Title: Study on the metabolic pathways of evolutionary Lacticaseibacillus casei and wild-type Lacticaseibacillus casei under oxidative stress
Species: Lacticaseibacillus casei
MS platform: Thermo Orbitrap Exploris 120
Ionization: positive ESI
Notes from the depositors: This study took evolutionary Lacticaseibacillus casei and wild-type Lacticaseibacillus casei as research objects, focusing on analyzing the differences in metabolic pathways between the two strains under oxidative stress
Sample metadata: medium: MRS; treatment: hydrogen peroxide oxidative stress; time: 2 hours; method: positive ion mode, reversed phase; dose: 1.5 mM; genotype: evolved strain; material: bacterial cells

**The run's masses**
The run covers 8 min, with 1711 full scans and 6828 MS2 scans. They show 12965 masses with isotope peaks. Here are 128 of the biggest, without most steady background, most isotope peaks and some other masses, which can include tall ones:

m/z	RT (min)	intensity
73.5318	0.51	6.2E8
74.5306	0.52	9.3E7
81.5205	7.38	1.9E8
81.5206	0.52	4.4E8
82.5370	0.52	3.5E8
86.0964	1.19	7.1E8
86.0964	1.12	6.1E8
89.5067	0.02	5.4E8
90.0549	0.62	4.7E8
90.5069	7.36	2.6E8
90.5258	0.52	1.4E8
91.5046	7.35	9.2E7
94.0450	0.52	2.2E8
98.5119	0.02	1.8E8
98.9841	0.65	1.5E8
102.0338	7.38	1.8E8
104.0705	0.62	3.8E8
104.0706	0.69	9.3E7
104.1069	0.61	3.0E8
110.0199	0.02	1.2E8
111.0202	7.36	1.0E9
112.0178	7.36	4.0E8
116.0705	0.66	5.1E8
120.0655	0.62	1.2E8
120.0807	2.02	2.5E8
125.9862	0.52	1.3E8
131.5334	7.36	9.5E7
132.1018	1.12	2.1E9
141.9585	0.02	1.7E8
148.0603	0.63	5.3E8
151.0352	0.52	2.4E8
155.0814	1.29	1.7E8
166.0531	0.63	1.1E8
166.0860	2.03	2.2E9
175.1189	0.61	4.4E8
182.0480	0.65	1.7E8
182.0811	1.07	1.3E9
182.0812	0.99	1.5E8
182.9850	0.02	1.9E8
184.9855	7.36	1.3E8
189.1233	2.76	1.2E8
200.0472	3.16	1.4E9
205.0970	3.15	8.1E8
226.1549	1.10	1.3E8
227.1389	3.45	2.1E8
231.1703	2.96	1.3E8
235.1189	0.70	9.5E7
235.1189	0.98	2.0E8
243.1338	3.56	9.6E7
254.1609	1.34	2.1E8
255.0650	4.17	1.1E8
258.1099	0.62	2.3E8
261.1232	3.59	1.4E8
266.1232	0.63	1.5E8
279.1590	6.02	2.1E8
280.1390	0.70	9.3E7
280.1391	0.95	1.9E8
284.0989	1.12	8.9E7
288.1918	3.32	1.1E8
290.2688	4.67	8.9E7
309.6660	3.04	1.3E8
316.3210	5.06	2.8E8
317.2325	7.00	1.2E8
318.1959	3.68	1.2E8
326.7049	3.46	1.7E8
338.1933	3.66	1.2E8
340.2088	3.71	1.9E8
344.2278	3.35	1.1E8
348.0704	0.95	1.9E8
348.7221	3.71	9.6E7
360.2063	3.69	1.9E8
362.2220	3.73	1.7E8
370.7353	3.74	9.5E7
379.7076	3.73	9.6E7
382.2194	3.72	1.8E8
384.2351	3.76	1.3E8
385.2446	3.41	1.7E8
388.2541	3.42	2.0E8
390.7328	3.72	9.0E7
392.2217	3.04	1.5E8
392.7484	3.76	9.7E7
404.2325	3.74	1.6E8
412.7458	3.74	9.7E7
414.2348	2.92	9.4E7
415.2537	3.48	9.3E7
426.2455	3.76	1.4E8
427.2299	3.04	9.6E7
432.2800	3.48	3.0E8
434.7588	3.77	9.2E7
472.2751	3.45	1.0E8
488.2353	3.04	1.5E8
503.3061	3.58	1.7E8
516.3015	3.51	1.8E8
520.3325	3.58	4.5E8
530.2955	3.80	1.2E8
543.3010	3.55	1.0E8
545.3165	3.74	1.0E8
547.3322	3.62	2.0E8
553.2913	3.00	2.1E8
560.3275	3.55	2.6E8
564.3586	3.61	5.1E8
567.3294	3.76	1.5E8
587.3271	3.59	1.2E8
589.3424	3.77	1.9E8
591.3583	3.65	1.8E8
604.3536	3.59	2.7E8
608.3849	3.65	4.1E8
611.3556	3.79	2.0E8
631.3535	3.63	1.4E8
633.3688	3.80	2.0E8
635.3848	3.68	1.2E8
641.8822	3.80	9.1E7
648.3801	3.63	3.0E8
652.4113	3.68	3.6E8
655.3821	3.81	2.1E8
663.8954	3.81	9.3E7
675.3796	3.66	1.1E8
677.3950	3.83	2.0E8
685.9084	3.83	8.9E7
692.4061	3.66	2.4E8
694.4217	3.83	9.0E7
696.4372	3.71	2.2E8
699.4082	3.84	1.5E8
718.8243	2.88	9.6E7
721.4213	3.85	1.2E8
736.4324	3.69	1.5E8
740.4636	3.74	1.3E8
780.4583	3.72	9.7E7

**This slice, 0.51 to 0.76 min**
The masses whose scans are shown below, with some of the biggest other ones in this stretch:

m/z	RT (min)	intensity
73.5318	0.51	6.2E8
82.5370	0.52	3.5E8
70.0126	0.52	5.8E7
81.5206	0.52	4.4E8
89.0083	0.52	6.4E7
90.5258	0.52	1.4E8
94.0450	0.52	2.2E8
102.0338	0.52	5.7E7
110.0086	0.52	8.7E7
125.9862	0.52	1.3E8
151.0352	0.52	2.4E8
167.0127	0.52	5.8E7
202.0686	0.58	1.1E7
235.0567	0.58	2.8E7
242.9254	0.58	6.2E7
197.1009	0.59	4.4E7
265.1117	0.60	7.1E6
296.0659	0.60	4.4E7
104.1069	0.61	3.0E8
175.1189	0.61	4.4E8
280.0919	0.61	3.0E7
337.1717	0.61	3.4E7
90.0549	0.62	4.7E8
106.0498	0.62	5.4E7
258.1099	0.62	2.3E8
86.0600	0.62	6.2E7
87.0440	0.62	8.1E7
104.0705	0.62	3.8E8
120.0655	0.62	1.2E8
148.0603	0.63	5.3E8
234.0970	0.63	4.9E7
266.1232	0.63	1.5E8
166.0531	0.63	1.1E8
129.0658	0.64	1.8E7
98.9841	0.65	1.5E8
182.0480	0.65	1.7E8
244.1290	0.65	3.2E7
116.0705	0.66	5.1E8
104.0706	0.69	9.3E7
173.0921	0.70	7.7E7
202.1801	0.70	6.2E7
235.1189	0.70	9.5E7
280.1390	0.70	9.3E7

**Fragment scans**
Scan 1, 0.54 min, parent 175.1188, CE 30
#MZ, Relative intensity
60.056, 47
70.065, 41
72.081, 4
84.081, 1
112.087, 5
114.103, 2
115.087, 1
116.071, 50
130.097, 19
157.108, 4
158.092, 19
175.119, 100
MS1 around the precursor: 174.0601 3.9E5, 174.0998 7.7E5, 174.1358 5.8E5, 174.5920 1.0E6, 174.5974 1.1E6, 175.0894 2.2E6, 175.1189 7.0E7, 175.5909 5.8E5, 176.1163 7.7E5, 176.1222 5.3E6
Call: C6H14N4O2, seen as [M+H]+. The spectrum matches Arginine, N=C(N)NCCCC(N)C(=O)O (MSI level 2). Belongs to Organic acids and derivatives / Carboxylic acids and derivatives.
Assigned peaks:
- 70.065 = C4H8N+ loss of C2H7N3O2
- 72.081 = C4H10N+ loss of C2H5N3O2
- 112.087 = C5H10N3+ loss of CH5NO2
- 114.103 = C5H12N3+ loss of CH3NO2
- 115.087 = C5H11N2O+ loss of CH4N2O
- 116.071 = C5H10NO2+ loss of CH5N3
- 130.097 = C5H12N3O+ loss of CH3NO
- 157.108 = C6H13N4O+ loss of H2O
- 158.092 = C6H12N3O2+ loss of NH3
- 175.119 = C6H15N4O2+ (precursor)

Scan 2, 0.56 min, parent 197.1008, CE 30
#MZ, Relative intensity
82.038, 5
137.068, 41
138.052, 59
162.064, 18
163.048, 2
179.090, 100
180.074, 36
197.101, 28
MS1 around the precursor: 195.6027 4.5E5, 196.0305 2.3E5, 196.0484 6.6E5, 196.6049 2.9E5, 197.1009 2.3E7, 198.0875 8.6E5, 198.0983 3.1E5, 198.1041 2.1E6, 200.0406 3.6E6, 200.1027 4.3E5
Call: Elutes with scan 1, and together they fit one molecule, C6H14N4O2, as [M+H]+ there and [M+Na]+ here. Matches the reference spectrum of Arginine. Formula C6H14N4O2, ion [M+Na]+, structure OC(=O)C(N)CCCNC(=N)N. (Organic acids and derivatives / Carboxylic acids and derivatives).
Assigned peaks:
- 137.068 = C5H10N2NaO+ loss of CH4N2O
- 138.052 = C5H9NNaO2+ loss of CH5N3
- 179.090 = C6H12N4NaO+ loss of H2O
- 180.074 = C6H11N3NaO2+ loss of NH3
- 197.101 = C6H14N4NaO2+ (precursor)

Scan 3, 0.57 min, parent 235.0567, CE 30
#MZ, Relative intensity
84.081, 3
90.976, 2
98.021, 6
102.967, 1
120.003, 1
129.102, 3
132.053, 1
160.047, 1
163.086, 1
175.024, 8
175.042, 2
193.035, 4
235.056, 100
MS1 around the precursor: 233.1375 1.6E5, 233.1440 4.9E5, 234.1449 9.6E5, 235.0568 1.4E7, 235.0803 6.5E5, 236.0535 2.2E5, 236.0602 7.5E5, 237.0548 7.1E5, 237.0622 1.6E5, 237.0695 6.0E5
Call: Composition C6H13KN4NaO2+; not identified further. Another ion of the same compound would help confirm this.
Assigned peaks:
- 84.081 = C5H10N+ loss of CH3KN3NaO2
- 98.021 = C2H5NNaO2+ loss of C4H8KN3
- 129.102 = C6H13N2O+ loss of KN2NaO
- 175.024 = C5H9KN2NaO+ loss of CH4N2O
- 193.035 = C5H11KN2NaO2+ loss of CH2N2
- 235.056 = C6H13KN4NaO2+ (precursor)

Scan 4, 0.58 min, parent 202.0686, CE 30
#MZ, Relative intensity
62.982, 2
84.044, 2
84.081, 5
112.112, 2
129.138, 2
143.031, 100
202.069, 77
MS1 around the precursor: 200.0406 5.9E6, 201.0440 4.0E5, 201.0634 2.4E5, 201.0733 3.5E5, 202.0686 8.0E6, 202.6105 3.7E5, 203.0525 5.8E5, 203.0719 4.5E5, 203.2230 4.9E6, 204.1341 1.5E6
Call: Ion C6H13NNaO5+, likely [M+Na]+ of C6H13NO5; structure open. Likely class: Organooxygen compounds.
Assigned peaks:
- 84.081 = C5H10N+ loss of CH3NaO5
- 143.031 = C4H8NaO4+ loss of C2H5NO
- 202.069 = C6H13NNaO5+ (precursor)

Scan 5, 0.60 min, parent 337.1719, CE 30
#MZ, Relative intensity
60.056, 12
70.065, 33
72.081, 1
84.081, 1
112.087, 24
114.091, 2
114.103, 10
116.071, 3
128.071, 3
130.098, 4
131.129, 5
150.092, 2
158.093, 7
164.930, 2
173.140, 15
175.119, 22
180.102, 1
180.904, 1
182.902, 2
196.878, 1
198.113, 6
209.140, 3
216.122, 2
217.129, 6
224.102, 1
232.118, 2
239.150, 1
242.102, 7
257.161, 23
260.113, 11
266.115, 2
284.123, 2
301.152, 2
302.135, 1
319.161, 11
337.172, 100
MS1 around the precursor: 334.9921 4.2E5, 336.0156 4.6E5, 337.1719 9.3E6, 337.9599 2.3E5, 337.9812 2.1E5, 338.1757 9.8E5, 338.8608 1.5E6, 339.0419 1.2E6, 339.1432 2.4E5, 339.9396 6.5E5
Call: Ion C12H25N4O7+, likely [M+H]+ of C12H24N4O7; structure open.
Assigned peaks:
- 70.065 = C4H8N+
- 112.087 = C5H10N3+
- 114.103 = C5H12N3+
- 116.071 = C5H10NO2+
- 128.071 = C6H10NO2+
- 130.098 = C5H12N3O+
- 131.129 = C5H15N4+
- 150.092 = C9H12NO+
- 158.093 = C6H12N3O2+ loss of C6H13NO5
- 173.140 = C7H17N4O+ loss of C5H8O6
- 175.119 = C6H15N4O2+ loss of C6H10O5
- 180.102 = C10H14NO2+
- 198.113 = C10H16NO3+ loss of C2H9N3O4
- 209.140 = C10H17N4O+
- 216.122 = C10H18NO4+ loss of C2H7N3O3
- 217.129 = C8H17N4O3+ loss of C4H8O4
- 232.118 = C10H18NO5+ loss of C2H7N3O2
- 239.150 = C11H19N4O2+
- 242.102 = C11H16NO5+
- 257.161 = C11H21N4O3+ loss of CH4O4
- 260.113 = C11H18NO6+ loss of CH7N3O
- 284.123 = C12H18N3O5+ loss of 2 H2O + NH3
- 302.135 = C12H20N3O6+ loss of H2O + NH3
- 319.161 = C12H23N4O6+ loss of H2O
- 337.172 = C12H25N4O7+ (precursor)
Candidates for C12H24N4O7 [M+H]+, with the chance of each:
- N2-Fructopyranosylarginine, N=C(N)NCCCC(NCC1(O)OCC(O)C(O)C1O)C(=O)O 22%
- NC(N)=NCCCC(NCC(=O)C(O)C(O)C(O)CO)C(=O)O 9%
- NC(N)=NCCCC(NC1C(O)OC(CO)C(O)C1O)C(=O)O 5%
- none of these 64%

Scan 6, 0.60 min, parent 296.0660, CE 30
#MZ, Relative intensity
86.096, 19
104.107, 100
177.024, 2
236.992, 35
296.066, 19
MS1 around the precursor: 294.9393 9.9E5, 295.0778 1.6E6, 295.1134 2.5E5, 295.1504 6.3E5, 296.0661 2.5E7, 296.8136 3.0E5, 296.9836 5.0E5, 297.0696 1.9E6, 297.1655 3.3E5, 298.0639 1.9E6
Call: [M+K]+ of C8H20NO6P: Glycero-3-phosphocholine, C[N+](C)(C)CCOP(=O)([O-])OCC(O)CO. Likely class: Glycerophospholipids.
Assigned peaks:
- 86.096 = C5H12N+
- 104.107 = C5H14NO+ choline
- 236.992 = C5H11KO6P+ loss of C3H9N
- 296.066 = C8H20KNO6P+ (precursor)
Candidates for C8H20NO6P [M+K]+, with the chance of each:
- Glycero-3-phosphocholine, C[N+](C)(C)CCOP(=O)([O-])OCC(O)CO 95%
- none of these 5%

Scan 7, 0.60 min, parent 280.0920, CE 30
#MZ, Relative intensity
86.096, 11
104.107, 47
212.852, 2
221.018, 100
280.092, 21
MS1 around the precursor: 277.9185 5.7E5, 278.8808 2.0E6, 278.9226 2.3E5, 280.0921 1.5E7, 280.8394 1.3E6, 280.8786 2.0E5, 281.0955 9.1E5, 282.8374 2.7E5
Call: Appears at about the same time as scan 6, and the two masses fit one molecule, C8H20NO6P, as [M+K]+ there and [M+Na]+ here. [M+Na]+ of C8H20NO6P: Glycero-3-phosphocholine, C[N+](C)(C)CCOP(=O)([O-])OCC(O)CO. Likely class: Glycerophospholipids.
Assigned peaks:
- 86.096 = C5H12N+ loss of C3H8NaO6P
- 104.107 = C5H14NO+ choline
- 221.018 = C5H11NaO6P+ loss of C3H9N
- 280.092 = C8H20NNaO6P+ (precursor)
Candidates for C8H20NO6P [M+Na]+, with the chance of each:
- Glycero-3-phosphocholine, C[N+](C)(C)CCOP(=O)([O-])OCC(O)CO 98%
- none of these 2%

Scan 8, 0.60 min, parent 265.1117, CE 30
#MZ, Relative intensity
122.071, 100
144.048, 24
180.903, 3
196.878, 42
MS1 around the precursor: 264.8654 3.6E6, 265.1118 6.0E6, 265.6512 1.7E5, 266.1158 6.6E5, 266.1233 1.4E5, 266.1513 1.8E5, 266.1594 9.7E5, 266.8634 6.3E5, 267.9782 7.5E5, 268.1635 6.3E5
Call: Composition C12H17N4OS+; not identified further. Likely class: Diazines.
Assigned peaks:
- 122.071 = C6H8N3+ loss of C6H9NOS
- 144.048 = C6H10NOS+ loss of C6H7N3

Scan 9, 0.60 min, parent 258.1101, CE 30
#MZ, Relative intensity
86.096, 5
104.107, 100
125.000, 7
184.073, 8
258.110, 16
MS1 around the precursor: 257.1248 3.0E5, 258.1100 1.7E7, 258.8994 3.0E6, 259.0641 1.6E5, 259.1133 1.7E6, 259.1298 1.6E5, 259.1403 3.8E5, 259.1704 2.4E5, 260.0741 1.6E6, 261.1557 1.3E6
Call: Comes out with scan 6, and the two masses fit one molecule, C8H20NO6P, as [M+K]+ there and [M+H]+ here. Neutral formula C8H20NO6P ([M+H]+); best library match Glycero-3-phosphocholine, SMILES C[N+](C)(C)CCOP(=O)([O-])OCC(O)CO. Belongs to Glycerophospholipids.
Assigned peaks:
- 86.096 = C5H12N+ loss of C3H9O6P
- 104.107 = C5H14NO+ loss of C3H7O5P
- 125.000 = C2H6O4P+ loss of C6H15NO2
- 184.073 = C5H15NO4P+ loss of C3H6O2
- 258.110 = C8H21NO6P+ (precursor)

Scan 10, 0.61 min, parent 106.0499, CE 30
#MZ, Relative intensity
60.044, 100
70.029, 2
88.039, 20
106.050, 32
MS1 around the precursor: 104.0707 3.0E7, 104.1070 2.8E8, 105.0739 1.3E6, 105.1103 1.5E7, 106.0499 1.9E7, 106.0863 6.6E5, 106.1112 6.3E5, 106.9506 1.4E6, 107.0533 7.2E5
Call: [M+H]+ of C3H7NO3: SERINE, NC(CO)C(=O)O. Likely class: Carboxylic acids and derivatives.
Assigned peaks:
- 60.044 = C2H6NO+ loss of CH2O2
- 88.039 = C3H6NO2+ loss of H2O
- 106.050 = C3H8NO3+ (precursor)
Candidates for C3H7NO3 [M+H]+, with the chance of each:
- SERINE, NC(CO)C(=O)O 92%
- none of these 8%

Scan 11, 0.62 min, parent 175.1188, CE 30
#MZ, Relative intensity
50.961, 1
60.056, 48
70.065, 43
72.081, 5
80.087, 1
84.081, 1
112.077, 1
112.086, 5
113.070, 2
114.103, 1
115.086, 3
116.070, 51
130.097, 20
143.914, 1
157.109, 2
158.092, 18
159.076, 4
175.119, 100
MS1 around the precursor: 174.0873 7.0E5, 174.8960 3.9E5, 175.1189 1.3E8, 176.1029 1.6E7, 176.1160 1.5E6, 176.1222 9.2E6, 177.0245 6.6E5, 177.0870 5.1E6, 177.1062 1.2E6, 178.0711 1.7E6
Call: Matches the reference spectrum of Arginine. Formula C6H14N4O2, ion [M+H]+, structure N=C(N)NCCCC(N)C(=O)O. (Organic acids and derivatives > Carboxylic acids and derivatives).
Assigned peaks:
- 70.065 = C4H8N+ loss of C2H7N3O2
- 72.081 = C4H10N+ loss of C2H5N3O2
- 112.086 = C5H10N3+ loss of CH5NO2
- 113.070 = C5H9N2O+ loss of CH6N2O
- 114.103 = C5H12N3+ loss of CH3NO2
- 115.086 = C5H11N2O+ loss of CH4N2O
- 116.070 = C5H10NO2+ loss of CH5N3
- 130.097 = C5H12N3O+ loss of CH3NO
- 157.109 = C6H13N4O+ loss of H2O
- 158.092 = C6H12N3O2+ loss of NH3
- 175.119 = C6H15N4O2+ (precursor)

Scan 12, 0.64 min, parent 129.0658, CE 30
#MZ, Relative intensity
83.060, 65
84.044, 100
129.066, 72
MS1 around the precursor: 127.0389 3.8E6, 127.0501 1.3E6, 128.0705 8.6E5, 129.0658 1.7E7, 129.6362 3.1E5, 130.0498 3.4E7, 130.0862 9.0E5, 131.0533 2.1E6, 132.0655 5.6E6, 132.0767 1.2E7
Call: Composition C5H9N2O2+; not identified further. Likely class: Carboxylic acids and derivatives.
Assigned peaks:
- 83.060 = C4H7N2+ loss of CH2O2
- 84.044 = C4H6NO+ loss of CH3NO
- 129.066 = C5H9N2O2+ (precursor)

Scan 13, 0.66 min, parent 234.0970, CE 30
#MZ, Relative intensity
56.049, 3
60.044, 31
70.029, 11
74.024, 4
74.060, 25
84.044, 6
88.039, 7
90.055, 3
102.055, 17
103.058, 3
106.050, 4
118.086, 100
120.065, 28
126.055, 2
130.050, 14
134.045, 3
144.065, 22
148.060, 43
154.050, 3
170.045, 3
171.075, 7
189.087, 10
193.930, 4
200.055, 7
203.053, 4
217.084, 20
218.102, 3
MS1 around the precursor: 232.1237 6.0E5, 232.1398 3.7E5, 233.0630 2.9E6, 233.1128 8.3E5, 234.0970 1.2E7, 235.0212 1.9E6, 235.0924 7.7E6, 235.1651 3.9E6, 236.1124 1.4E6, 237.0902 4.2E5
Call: Composition C9H16NO6+; not identified further. Likely class: Carboxylic acids and derivatives.
Assigned peaks:
- 60.044 = C2H6NO+ loss of C7H10O5
- 70.029 = C3H4NO+ loss of C6H12O5
- 74.060 = C3H8NO+ loss of C6H8O5
- 84.044 = C4H6NO+ loss of C5H10O5
- 88.039 = C3H6NO2+ loss of C6H10O4
- 102.055 = C4H8NO2+ loss of C5H8O4
- 106.050 = C3H8NO3+ loss of C6H8O3
- 118.086 = C5H12NO2+ loss of C4H4O4
- 120.065 = C4H10NO3+ loss of C5H6O3
- 130.050 = C5H8NO3+ loss of C4H8O3
- 144.065 = C6H10NO3+ loss of C3H6O3
- 148.060 = C5H10NO4+ loss of C4H6O2
- 200.055 = C8H10NO5+

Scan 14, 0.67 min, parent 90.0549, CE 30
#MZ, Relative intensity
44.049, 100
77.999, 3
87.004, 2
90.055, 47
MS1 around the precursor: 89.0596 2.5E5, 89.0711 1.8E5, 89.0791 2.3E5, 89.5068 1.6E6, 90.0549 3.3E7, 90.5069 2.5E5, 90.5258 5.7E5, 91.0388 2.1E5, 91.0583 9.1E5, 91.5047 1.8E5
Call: Ion C3H8NO2+, likely [M+H]+ of C3H7NO2; structure open. Likely class: Carboxylic acids and derivatives.
Assigned peaks:
- 44.049 = C2H6N+ loss of CH2O2
- 90.055 = C3H8NO2+ (precursor)
Candidates for C3H7NO2 [M+H]+, with the chance of each:
- Alanine, CC(N)C(=O)O 14%
- Sarcosine, CNCC(=O)O 12%
- none of these 74%

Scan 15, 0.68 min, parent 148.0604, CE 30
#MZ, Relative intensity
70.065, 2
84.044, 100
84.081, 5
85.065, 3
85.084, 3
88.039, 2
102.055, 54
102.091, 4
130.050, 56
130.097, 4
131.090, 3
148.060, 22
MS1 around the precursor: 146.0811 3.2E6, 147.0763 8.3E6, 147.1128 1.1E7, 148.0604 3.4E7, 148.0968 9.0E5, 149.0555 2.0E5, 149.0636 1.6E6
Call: Level 2: glutamic acid | C5H9NO4 | [M+H]+ | OC(=O)CCC(N)C(=O)O. (Organic acids and derivatives / Carboxylic acids and derivatives).
Assigned peaks:
- 84.044 = C4H6NO+ loss of CH2O2 + H2O
- 102.055 = C4H8NO2+ loss of CH2O2
- 130.050 = C5H8NO3+ loss of H2O
- 148.060 = C5H10NO4+ (precursor)

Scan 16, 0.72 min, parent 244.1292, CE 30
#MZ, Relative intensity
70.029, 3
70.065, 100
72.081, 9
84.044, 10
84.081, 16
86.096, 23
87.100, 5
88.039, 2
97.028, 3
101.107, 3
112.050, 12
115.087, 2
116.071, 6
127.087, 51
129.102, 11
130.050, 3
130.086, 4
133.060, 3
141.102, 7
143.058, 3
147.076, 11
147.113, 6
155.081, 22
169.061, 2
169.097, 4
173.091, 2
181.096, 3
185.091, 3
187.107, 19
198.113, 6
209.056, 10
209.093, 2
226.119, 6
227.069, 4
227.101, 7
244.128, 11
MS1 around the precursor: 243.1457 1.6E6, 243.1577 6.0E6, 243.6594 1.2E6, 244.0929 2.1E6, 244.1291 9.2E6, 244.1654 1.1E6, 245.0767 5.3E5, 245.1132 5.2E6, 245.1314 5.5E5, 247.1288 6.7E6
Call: Composition C10H18N3O4+; not identified further.
Assigned peaks:
- 70.065 = C4H8N+ loss of C6H10N2O4
- 72.081 = C4H10N+ loss of C6H8N2O4
- 84.044 = C4H6NO+ loss of C6H12N2O3
- 84.081 = C5H10N+ loss of C5H8N2O4
- 86.096 = C5H12N+ loss of C5H6N2O4
- 112.050 = C4H6N3O+ loss of C6H12O3
- 116.071 = C5H10NO2+ loss of C5H8N2O2
- 127.087 = C6H11N2O+ loss of C4H7NO3
- 129.102 = C6H13N2O+ loss of C4H5NO3
- 141.102 = C7H13N2O+ loss of C3H5NO3
- 147.076 = C5H11N2O3+ loss of C5H7NO
- 147.113 = C6H15N2O2+ loss of C4H3NO2
- 155.081 = C7H11N2O2+ loss of C3H7NO2
- 187.107 = C8H15N2O3+ loss of C2H3NO
- 226.119 = C10H16N3O3+ loss of H2O
- 244.128 = C10H18N3O4+ (precursor)

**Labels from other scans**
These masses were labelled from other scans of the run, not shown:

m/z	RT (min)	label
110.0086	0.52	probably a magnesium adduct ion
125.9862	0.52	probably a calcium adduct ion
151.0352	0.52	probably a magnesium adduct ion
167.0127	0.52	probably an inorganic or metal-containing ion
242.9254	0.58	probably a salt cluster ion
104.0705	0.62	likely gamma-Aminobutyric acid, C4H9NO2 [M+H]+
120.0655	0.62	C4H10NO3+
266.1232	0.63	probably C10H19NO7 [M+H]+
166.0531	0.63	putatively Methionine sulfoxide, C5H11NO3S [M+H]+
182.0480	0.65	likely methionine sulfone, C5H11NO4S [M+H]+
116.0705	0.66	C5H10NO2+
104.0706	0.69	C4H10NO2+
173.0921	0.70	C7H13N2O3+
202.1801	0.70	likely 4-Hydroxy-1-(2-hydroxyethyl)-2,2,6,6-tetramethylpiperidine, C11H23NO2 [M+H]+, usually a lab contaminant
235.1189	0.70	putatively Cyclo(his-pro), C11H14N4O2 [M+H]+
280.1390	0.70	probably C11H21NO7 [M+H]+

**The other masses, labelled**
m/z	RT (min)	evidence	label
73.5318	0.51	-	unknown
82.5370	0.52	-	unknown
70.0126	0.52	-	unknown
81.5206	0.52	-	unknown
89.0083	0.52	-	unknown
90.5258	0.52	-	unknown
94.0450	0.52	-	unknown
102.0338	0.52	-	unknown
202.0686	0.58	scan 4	probably C6H13NO5 [M+Na]+
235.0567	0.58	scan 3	probably C6H13KN4NaO2+
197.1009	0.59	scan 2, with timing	probably [M+Na]+ of the molecule that gives 175.1189 (putatively Arginine)
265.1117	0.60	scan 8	C12H17N4OS+
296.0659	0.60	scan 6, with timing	probably [M+K]+ of the molecule that gives 258.1099 (putatively Glycero-3-phosphocholine)
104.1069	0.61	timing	probably an in-source fragment of the molecule that gives 258.1099 (putatively Glycero-3-phosphocholine)
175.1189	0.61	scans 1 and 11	putatively Arginine, C6H14N4O2 [M+H]+
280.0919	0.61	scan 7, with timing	probably [M+Na]+ of the molecule that gives 258.1099 (putatively Glycero-3-phosphocholine)
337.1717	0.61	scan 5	probably C12H24N4O7 [M+H]+
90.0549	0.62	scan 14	probably C3H7NO2 [M+H]+
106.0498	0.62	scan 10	SERINE, C3H7NO3 [M+H]+
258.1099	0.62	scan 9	putatively Glycero-3-phosphocholine, C8H20NO6P [M+H]+
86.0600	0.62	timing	probably [M+H-H2O]+ of the molecule that gives 104.0705 (likely gamma-Aminobutyric acid)
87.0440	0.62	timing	probably [M+H-NH3]+ of the molecule that gives 104.0705 (likely gamma-Aminobutyric acid)
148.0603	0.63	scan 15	putatively glutamic acid, C5H9NO4 [M+H]+
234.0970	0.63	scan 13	C9H16NO6+
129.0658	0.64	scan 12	C5H9N2O2+
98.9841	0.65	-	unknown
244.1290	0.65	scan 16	C10H18N3O4+

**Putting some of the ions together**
- At 0.61 min, 2 masses probably come from one molecule, putatively Arginine (C6H14N4O2): 175.1189 [M+H]+ and 197.1009 [M+Na]+.
- At 0.62 min, 4 masses probably come from one molecule, putatively Glycero-3-phosphocholine (C8H20NO6P): 258.1099 [M+H]+, 280.0919 [M+Na]+, 296.0659 [M+K]+ and 104.1069 fragment.
- At 0.62 min, 3 masses probably come from one molecule, likely gamma-Aminobutyric acid (C4H9NO2): 104.0705 [M+H]+, 86.0600 [M+H-H2O]+ and 87.0440 [M+H-NH3]+.